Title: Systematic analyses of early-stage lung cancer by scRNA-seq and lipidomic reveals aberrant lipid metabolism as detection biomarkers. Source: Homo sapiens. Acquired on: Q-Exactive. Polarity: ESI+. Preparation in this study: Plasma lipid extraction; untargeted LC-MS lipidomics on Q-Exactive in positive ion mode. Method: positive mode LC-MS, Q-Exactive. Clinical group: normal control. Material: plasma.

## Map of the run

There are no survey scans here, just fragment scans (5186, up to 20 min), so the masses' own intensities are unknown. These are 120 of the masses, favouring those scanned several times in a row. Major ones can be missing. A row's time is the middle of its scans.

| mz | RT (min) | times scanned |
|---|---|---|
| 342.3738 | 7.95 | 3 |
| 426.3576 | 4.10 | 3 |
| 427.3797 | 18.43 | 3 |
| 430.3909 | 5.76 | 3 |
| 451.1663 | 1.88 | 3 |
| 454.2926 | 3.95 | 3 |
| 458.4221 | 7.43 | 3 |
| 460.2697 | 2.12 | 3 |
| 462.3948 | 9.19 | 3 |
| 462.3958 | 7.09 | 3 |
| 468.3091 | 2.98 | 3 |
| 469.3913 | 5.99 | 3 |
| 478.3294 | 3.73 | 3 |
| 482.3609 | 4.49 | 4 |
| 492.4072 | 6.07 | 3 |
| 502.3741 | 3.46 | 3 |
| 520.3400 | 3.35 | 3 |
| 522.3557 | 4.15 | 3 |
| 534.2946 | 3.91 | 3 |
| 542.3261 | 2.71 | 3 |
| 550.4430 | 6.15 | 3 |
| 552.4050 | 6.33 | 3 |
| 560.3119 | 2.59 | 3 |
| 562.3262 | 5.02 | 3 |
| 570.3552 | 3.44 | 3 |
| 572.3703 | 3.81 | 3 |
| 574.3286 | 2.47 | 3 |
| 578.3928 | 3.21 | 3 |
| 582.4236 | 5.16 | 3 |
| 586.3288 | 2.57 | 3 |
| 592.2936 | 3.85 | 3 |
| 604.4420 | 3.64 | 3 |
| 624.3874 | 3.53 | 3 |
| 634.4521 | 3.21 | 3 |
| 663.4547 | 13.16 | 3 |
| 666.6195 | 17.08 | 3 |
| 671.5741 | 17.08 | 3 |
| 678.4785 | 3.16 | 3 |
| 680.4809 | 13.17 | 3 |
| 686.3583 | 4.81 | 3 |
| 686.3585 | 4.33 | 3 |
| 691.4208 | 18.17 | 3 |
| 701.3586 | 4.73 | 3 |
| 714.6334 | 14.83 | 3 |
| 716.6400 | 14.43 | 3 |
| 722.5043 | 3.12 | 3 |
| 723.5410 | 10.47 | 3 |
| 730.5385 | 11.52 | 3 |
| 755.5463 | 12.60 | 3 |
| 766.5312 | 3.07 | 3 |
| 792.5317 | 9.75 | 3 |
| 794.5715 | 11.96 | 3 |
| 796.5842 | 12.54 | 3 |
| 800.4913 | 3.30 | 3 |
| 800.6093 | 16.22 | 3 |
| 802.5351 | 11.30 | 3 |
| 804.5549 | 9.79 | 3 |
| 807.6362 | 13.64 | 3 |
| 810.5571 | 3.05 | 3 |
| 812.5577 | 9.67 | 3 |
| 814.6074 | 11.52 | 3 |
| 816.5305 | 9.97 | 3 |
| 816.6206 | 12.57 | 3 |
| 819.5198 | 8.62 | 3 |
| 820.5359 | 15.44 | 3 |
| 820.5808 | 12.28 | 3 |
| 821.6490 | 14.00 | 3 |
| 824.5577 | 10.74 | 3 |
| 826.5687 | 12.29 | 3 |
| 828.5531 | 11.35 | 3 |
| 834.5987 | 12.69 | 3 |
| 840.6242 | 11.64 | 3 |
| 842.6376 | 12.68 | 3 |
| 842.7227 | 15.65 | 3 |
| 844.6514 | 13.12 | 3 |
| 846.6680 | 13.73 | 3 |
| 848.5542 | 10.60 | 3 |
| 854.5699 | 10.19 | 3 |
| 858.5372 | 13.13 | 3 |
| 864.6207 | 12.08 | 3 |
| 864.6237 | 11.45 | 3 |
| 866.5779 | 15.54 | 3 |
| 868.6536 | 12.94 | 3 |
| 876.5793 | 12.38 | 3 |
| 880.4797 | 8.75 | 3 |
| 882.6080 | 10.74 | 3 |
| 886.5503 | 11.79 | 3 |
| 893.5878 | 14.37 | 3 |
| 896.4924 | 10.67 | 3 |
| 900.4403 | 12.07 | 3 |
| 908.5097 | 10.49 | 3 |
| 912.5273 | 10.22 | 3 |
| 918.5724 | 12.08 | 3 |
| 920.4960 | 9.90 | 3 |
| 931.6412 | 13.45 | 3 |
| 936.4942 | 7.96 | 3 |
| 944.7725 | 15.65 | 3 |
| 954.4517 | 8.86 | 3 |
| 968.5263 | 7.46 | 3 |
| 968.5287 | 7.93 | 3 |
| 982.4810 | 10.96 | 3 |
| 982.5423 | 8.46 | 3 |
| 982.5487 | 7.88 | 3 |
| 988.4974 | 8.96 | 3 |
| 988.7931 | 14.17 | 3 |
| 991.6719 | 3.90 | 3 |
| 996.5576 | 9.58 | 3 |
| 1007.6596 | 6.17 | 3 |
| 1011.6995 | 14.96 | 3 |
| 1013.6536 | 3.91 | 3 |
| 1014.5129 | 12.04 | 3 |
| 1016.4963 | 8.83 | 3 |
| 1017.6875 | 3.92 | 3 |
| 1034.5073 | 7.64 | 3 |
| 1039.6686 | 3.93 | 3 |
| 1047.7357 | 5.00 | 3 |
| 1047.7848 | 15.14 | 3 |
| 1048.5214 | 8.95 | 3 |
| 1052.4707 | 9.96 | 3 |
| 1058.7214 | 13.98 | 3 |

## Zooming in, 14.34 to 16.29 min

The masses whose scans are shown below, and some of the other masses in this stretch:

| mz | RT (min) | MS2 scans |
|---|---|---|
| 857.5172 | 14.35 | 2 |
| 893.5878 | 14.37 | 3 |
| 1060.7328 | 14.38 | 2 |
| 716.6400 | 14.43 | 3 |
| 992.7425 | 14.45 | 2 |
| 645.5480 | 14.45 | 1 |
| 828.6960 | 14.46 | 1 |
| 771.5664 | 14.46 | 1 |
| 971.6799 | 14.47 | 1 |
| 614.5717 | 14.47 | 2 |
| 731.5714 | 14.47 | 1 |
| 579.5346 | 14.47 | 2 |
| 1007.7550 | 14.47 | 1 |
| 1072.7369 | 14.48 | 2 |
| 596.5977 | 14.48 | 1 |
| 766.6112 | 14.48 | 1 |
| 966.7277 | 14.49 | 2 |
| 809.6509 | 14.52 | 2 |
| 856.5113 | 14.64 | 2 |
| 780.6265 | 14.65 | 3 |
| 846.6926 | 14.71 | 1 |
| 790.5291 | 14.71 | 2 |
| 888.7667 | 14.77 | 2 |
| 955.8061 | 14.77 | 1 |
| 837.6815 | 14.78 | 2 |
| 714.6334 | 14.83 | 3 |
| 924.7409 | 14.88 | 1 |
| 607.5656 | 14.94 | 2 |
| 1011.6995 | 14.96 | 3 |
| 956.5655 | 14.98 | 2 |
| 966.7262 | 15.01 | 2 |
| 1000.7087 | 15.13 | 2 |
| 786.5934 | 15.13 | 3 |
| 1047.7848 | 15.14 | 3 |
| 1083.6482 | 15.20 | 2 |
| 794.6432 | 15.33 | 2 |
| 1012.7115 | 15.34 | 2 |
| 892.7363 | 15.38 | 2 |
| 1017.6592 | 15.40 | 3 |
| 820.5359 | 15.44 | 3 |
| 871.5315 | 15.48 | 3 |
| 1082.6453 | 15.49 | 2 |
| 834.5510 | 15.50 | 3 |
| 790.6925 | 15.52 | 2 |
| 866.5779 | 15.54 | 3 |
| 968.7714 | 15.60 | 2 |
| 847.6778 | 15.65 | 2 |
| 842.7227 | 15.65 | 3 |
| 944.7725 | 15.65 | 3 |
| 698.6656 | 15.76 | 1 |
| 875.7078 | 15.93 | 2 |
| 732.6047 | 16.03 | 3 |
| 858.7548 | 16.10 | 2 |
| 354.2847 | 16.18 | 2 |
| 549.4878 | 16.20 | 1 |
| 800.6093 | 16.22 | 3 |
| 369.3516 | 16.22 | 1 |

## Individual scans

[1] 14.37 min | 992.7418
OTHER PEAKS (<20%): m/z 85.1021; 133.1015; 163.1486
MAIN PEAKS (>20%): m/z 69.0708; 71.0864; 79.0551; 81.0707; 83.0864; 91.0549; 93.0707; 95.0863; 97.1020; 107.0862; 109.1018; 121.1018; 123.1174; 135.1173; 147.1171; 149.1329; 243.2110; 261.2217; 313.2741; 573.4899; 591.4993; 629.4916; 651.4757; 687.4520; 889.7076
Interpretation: By mass alone: 123.1174 C9H15+, 121.1018 C9H13+, 109.1018 C8H13+, 107.0862 C8H11+, 97.1020 C7H13+, 95.0863 C7H11+, 93.0707 C7H9+, 91.0549 C7H7+, 85.1021 C6H13+, 83.0864 C6H11+, 81.0707 C6H9+, 79.0551 C6H7+, 71.0864 C5H11+, 69.0708 C5H9+. No confident formula. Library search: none.

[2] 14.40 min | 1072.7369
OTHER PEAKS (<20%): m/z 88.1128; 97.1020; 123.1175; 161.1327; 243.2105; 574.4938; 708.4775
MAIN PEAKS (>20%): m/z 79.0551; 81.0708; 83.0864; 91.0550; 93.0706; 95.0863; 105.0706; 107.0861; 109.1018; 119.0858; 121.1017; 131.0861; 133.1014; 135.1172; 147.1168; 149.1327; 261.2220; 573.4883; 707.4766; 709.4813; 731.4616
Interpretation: By mass alone: 131.0861 C10H11+, 123.1175 C9H15+, 121.1017 C9H13+, 109.1018 C8H13+, 107.0861 C8H11+, 105.0706 C8H9+, 97.1020 C7H13+, 95.0863 C7H11+, 93.0706 C7H9+, 91.0550 C7H7+, 88.1128 C5H14N+, 83.0864 C6H11+, 81.0708 C6H9+, 79.0551 C6H7+. No confident formula. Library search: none.

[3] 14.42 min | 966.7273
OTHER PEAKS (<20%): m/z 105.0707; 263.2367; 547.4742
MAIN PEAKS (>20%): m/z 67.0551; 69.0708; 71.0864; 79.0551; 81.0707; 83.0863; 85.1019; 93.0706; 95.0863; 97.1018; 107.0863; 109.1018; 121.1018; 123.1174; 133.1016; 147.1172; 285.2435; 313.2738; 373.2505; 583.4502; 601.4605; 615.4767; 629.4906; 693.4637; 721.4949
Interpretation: By mass alone: 123.1174 C9H15+, 121.1018 C9H13+, 109.1018 C8H13+, 107.0863 C8H11+, 105.0707 C8H9+, 97.1018 C7H13+, 95.0863 C7H11+, 93.0706 C7H9+, 85.1019 C6H13+, 83.0863 C6H11+, 81.0707 C6H9+, 79.0551 C6H7+, 71.0864 C5H11+, 69.0708 C5H9+, 67.0551 C5H7+. No confident formula. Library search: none.

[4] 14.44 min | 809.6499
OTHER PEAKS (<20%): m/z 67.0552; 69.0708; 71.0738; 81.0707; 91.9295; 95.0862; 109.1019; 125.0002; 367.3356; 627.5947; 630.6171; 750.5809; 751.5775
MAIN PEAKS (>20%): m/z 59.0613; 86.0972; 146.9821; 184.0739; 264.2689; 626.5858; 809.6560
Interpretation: Best ion formula, uncertain: C45H91N2NaO6P+.
Peaks:
  59.0613 C2H7N2+
  67.0552 C5H7+
  69.0708 C5H9+
  81.0707 C6H9+
  86.0972 C5H12N+
  95.0862 C7H11+
  109.1019 C8H13+
  750.5809 C42H82NNaO6P+ (loss of C3H9N)
  751.5775 C41H81N2NaO6P+ (loss of C4H10)
  809.6560 C45H91N2NaO6P+ (precursor)

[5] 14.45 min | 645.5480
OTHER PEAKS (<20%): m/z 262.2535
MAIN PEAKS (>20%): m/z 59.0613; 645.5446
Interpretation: Best ion formula, uncertain: C39H74NaO5+. This scan alone may not settle the call.

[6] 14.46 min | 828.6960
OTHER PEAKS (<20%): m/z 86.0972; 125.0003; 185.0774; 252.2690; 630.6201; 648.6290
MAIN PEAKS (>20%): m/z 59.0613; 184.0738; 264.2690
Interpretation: By mass alone: 86.0972 C5H12N+, 59.0613 C2H7N2+. No confident formula. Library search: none.

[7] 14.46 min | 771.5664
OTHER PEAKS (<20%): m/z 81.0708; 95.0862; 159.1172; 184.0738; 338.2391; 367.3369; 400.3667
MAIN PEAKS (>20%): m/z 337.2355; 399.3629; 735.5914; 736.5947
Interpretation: Losses from the precursor: HCl to 735.5914. By mass alone: 95.0862 C7H11+, 81.0708 C6H9+. No confident formula. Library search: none.

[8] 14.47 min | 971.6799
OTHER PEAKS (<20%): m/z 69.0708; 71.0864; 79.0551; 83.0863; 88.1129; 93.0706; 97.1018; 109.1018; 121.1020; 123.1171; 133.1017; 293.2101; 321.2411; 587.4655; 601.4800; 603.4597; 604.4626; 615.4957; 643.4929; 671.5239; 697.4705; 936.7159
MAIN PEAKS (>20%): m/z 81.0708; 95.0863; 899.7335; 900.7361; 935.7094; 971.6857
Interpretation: Losses from the precursor: HCl to 935.7094. By mass alone: 133.1017 C10H13+, 121.1020 C9H13+, 109.1018 C8H13+, 97.1018 C7H13+, 95.0863 C7H11+, 93.0706 C7H9+, 88.1129 C5H14N+, 83.0863 C6H11+, 81.0708 C6H9+, 79.0551 C6H7+, 71.0864 C5H11+, 69.0708 C5H9+. No confident formula. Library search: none.

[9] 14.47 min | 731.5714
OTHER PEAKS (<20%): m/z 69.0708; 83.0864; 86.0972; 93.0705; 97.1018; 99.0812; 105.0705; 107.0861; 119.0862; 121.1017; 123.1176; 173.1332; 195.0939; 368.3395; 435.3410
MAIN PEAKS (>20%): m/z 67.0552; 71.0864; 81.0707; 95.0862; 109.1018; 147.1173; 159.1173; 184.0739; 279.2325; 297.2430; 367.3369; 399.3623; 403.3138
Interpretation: By mass alone: 123.1176 C9H15+, 121.1017 C9H13+, 119.0862 C9H11+, 109.1018 C8H13+, 107.0861 C8H11+, 105.0705 C8H9+, 97.1018 C7H13+, 95.0862 C7H11+, 93.0705 C7H9+, 86.0972 C5H12N+, 83.0864 C6H11+, 81.0707 C6H9+, 71.0864 C5H11+, 69.0708 C5H9+, 67.0552 C5H7+. Candidate ion formulas, none certain: C40H80N2O7P+ 0.28. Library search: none.

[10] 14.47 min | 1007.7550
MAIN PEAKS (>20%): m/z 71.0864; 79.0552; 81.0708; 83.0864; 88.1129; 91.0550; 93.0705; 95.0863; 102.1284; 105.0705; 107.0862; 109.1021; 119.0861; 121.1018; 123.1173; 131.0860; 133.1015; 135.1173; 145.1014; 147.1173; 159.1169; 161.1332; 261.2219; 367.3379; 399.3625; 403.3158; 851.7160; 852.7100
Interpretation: By mass alone: 161.1332 C12H17+, 131.0860 C10H11+, 123.1173 C9H15+, 121.1018 C9H13+, 119.0861 C9H11+, 109.1021 C8H13+, 107.0862 C8H11+, 105.0705 C8H9+, 102.1284 C6H16N+, 95.0863 C7H11+, 93.0705 C7H9+, 91.0550 C7H7+, 88.1129 C5H14N+, 83.0864 C6H11+, 81.0708 C6H9+, 79.0552 C6H7+, 71.0864 C5H11+. No confident formula. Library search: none.

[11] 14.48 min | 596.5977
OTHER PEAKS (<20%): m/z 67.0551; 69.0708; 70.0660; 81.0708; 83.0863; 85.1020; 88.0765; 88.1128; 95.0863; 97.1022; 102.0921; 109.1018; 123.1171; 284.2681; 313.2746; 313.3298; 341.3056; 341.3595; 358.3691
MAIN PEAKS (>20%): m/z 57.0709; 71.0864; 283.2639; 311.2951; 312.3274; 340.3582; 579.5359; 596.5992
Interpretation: The ion is C38H78NO3+. This scan alone may not settle the call.
Peaks:
  57.0709 C4H9+
  67.0551 C5H7+
  69.0708 C5H9+
  71.0864 C5H11+
  81.0708 C6H9+
  83.0863 C6H11+
  85.1020 C6H13+
  95.0863 C7H11+
  97.1022 C7H13+
  109.1018 C8H13+
  123.1171 C9H15+
  283.2639 C18H35O2+
  311.2951 C20H39O2+
  312.3274 C20H42NO+
  313.2746 C19H37O3+
  340.3582 C22H46NO+
  341.3056 C21H41O3+
  358.3691 C22H48NO2+
  596.5992 C38H78NO3+ (precursor)

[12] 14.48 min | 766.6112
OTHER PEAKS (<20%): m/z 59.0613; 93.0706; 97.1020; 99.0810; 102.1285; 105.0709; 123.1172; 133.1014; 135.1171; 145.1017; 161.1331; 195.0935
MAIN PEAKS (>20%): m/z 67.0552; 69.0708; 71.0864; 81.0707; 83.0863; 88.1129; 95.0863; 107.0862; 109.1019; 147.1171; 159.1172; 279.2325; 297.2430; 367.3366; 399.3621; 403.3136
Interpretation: By mass alone: 161.1331 C12H17+, 109.1019 C8H13+, 107.0862 C8H11+, 105.0709 C8H9+, 102.1285 C6H16N+, 97.1020 C7H13+, 95.0863 C7H11+, 93.0706 C7H9+, 88.1129 C5H14N+, 83.0863 C6H11+, 81.0707 C6H9+, 71.0864 C5H11+, 69.0708 C5H9+, 67.0552 C5H7+, 59.0613 C2H7N2+. No confident formula. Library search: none.

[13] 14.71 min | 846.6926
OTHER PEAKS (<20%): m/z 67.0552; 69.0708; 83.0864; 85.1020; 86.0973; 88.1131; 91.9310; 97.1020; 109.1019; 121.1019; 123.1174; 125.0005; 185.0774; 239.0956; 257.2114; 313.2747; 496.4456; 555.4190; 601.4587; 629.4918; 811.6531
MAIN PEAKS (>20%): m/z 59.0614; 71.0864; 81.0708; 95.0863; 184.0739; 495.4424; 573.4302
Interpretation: phosphatidylcholine; PC 40:0; C48H96NO8P; [M+H]+. Only the total of carbons and double bonds is known.
Peaks:
  67.0552 C5H7+
  69.0708 C5H9+
  71.0864 C5H11+
  81.0708 C6H9+
  83.0864 C6H11+
  85.1020 C6H13+
  86.0973 C5H12N+
  88.1131 C5H14N+
  95.0863 C7H11+
  97.1020 C7H13+
  109.1019 C8H13+
  121.1019 C9H13+
  123.1174 C9H15+
  125.0005 C2H6O4P+
  257.2114 C15H29O3+
  313.2747 C19H37O3+
  495.4424 C31H59O4+
  573.4302 C32H62O6P+
  629.4918 C36H70O6P+

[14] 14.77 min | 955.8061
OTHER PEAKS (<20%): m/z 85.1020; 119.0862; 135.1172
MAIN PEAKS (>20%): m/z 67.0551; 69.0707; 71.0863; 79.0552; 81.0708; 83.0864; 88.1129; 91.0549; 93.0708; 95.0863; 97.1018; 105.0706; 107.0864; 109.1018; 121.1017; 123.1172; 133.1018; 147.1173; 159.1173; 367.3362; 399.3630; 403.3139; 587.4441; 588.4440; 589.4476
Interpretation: The ion is C59H107N2O7+. Another ion of the same compound would help confirm this.
Peaks:
  67.0551 C5H7+
  69.0707 C5H9+
  71.0863 C5H11+
  79.0552 C6H7+
  81.0708 C6H9+
  83.0864 C6H11+
  85.1020 C6H13+
  88.1129 C5H14N+
  91.0549 C7H7+
  93.0708 C7H9+
  95.0863 C7H11+
  97.1018 C7H13+
  105.0706 C8H9+
  107.0864 C8H11+
  109.1018 C8H13+
  119.0862 C9H11+
  121.1017 C9H13+
  123.1172 C9H15+
  133.1018 C10H13+
  135.1172 C10H15+
  147.1173 C11H15+
  159.1173 C12H15+
  403.3139 C28H39N2+
  587.4441 C35H59N2O5+
  589.4476 C36H61O6+

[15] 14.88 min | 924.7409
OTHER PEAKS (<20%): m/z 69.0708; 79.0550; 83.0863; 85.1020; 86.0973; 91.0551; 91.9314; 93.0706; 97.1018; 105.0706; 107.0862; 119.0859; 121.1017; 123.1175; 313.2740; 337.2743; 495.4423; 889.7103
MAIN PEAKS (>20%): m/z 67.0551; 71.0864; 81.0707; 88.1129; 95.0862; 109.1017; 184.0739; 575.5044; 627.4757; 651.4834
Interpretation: PC 46:3, C54H102NO8P, [M+H]+; phosphatidylcholine by its class-specific fragments.
Peaks:
  67.0551 C5H7+
  69.0708 C5H9+
  71.0864 C5H11+
  79.0550 C6H7+
  81.0707 C6H9+
  83.0863 C6H11+
  85.1020 C6H13+
  86.0973 C5H12N+
  88.1129 C5H14N+
  91.0551 C7H7+
  93.0706 C7H9+
  95.0862 C7H11+
  97.1018 C7H13+
  105.0706 C8H9+
  107.0862 C8H11+
  109.1017 C8H13+
  119.0859 C9H11+
  121.1017 C9H13+
  123.1175 C9H15+
  313.2740 C19H37O3+
  337.2743 C21H37O3+
  495.4423 C31H59O4+
  575.5044 C37H67O4+
  627.4757 C36H68O6P+
  889.7103 C54H98O7P+ (loss of H2O + NH3)

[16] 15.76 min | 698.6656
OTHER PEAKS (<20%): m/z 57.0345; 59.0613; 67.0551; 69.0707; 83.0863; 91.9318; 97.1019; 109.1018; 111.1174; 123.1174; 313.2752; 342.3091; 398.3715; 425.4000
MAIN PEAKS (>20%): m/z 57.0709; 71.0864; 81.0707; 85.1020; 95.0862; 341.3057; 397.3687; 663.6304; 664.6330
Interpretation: The ion is C43H88NO5+. Likely class: Glycerolipids.
Peaks:
  57.0345 C3H5O+
  57.0709 C4H9+
  67.0551 C5H7+
  69.0707 C5H9+
  71.0864 C5H11+
  81.0707 C6H9+
  83.0863 C6H11+
  85.1020 C6H13+
  95.0862 C7H11+
  97.1019 C7H13+
  109.1018 C8H13+
  111.1174 C8H15+
  123.1174 C9H15+
  313.2752 C19H37O3+
  341.3057 C21H41O3+
  397.3687 C25H49O3+
  425.4000 C27H53O3+
  663.6304 C43H83O4+ (loss of H2O + NH3)

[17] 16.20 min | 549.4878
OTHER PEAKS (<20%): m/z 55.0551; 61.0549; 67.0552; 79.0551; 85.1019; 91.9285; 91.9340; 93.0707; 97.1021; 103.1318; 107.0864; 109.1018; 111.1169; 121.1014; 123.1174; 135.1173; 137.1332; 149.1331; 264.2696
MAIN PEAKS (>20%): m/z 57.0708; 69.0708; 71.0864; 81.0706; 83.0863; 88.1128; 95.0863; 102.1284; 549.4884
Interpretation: Ion C35H65O4+, likely [M+H-H2O]+ of C35H66O5; structure open. Likely class: Glycerolipids.
Peaks:
  55.0551 C4H7+
  57.0708 C4H9+
  67.0552 C5H7+
  69.0708 C5H9+
  71.0864 C5H11+
  79.0551 C6H7+
  81.0706 C6H9+
  83.0863 C6H11+
  85.1019 C6H13+
  93.0707 C7H9+
  95.0863 C7H11+
  97.1021 C7H13+
  107.0864 C8H11+
  109.1018 C8H13+
  111.1169 C8H15+
  121.1014 C9H13+
  123.1174 C9H15+
  135.1173 C10H15+
  137.1332 C10H17+
  149.1331 C11H17+
  549.4884 C35H65O4+ (precursor)

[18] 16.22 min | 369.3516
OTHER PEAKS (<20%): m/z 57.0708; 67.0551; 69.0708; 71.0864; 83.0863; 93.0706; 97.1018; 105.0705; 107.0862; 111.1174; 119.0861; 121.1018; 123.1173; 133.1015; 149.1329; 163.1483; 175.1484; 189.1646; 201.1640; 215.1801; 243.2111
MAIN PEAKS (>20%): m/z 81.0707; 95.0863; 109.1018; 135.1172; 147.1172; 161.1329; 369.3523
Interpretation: The ion is C27H45+. Likely class: Steroids and steroid derivatives.
Peaks:
  57.0708 C4H9+
  67.0551 C5H7+
  69.0708 C5H9+
  71.0864 C5H11+
  81.0707 C6H9+
  83.0863 C6H11+
  93.0706 C7H9+
  95.0863 C7H11+
  97.1018 C7H13+
  105.0705 C8H9+
  107.0862 C8H11+
  109.1018 C8H13+
  111.1174 C8H15+
  119.0861 C9H11+
  121.1018 C9H13+
  123.1173 C9H15+
  133.1015 C10H13+
  135.1172 C10H15+
  147.1172 C11H15+
  149.1329 C11H17+
  161.1329 C12H17+
  163.1483 C12H19+
  175.1484 C13H19+
  189.1646 C14H21+
  201.1640 C15H21+
  215.1801 C16H23+
  243.2111 C18H27+
  369.3523 C27H45+ (precursor)

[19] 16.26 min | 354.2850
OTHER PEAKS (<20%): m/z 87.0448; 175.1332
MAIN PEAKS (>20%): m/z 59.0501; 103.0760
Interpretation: Ion C17H40NO6+, likely [M+NH4]+ of C17H36O6; structure open. Likely class: Organooxygen compounds.
Peaks:
  59.0501 C3H7O+
  87.0448 C4H7O2+
  103.0760 C5H11O2+
  175.1332 C9H19O3+
Structure candidates for C17H36O6 [M+NH4]+, most likely first:
  42% CCCCOCCOCCOCOCCOCCOCCCC
  58% other

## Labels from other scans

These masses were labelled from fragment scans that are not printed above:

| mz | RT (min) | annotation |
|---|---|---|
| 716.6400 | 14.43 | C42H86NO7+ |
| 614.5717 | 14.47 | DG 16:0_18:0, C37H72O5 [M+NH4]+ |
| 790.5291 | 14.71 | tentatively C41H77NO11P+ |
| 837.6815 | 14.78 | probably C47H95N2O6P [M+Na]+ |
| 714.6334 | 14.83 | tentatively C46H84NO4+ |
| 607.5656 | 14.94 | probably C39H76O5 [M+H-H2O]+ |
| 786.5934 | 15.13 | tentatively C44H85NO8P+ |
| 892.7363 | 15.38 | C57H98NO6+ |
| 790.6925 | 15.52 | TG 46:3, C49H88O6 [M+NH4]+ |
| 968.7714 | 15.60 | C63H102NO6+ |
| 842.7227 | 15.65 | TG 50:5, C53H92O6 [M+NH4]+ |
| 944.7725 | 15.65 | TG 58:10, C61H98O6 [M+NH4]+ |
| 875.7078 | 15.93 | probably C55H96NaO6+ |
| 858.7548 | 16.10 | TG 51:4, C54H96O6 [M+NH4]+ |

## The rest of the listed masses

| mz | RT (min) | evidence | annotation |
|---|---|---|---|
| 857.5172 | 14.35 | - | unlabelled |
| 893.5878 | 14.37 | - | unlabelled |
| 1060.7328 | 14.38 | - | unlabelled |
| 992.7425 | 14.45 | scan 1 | unlabelled |
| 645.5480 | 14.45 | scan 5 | tentatively C39H74NaO5+ |
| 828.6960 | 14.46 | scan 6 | unlabelled |
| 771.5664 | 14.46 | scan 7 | unlabelled |
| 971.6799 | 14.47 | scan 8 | unlabelled |
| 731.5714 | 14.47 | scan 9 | unlabelled |
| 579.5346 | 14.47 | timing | probably [M+H-H2O]+ of the molecule that gives 614.5717 (DG 16:0_18:0) |
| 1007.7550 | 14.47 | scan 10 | unlabelled |
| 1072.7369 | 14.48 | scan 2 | unlabelled |
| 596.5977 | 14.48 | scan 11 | probably C38H78NO3+ |
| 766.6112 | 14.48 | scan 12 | unlabelled |
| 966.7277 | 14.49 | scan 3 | unlabelled |
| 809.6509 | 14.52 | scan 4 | tentatively C45H91N2NaO6P+ |
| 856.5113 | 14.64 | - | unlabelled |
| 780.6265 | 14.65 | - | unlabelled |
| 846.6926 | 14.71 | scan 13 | PC 40:0, C48H96NO8P [M+H]+ |
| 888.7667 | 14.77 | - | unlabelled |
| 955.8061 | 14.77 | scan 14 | probably C59H107N2O7+ |
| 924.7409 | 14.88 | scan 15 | PC 46:3, C54H102NO8P [M+H]+ |
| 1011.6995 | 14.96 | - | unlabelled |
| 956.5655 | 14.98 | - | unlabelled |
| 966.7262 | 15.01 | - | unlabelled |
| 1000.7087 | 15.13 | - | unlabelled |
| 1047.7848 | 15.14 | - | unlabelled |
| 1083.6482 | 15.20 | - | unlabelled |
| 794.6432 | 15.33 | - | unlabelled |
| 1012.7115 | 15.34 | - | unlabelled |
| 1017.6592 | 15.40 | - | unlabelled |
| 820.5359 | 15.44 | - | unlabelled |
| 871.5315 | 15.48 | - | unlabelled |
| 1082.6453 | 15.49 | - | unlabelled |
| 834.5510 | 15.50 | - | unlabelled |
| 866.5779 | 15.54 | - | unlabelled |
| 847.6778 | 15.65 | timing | probably [M+Na]+ of the molecule that gives 842.7227 (TG 50:5) |
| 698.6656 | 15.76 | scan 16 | C43H88NO5+ |
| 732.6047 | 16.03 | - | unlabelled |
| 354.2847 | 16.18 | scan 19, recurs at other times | probably C17H36O6 [M+NH4]+ (perhaps background, or a peak's tail) |
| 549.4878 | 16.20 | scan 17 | probably C35H66O5 [M+H-H2O]+ |
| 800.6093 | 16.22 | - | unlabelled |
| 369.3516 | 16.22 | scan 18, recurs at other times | C27H45+ (perhaps background, or a peak's tail) |

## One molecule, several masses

- At 14.47 min, 2 masses probably come from one molecule, DG 16:0_18:0 (C37H72O5): 614.5717 [M+NH4]+ and 579.5346 [M+H-H2O]+.
- At 15.65 min, 2 masses probably come from one molecule, TG 50:5 (C53H92O6): 842.7227 [M+NH4]+ and 847.6778 [M+Na]+.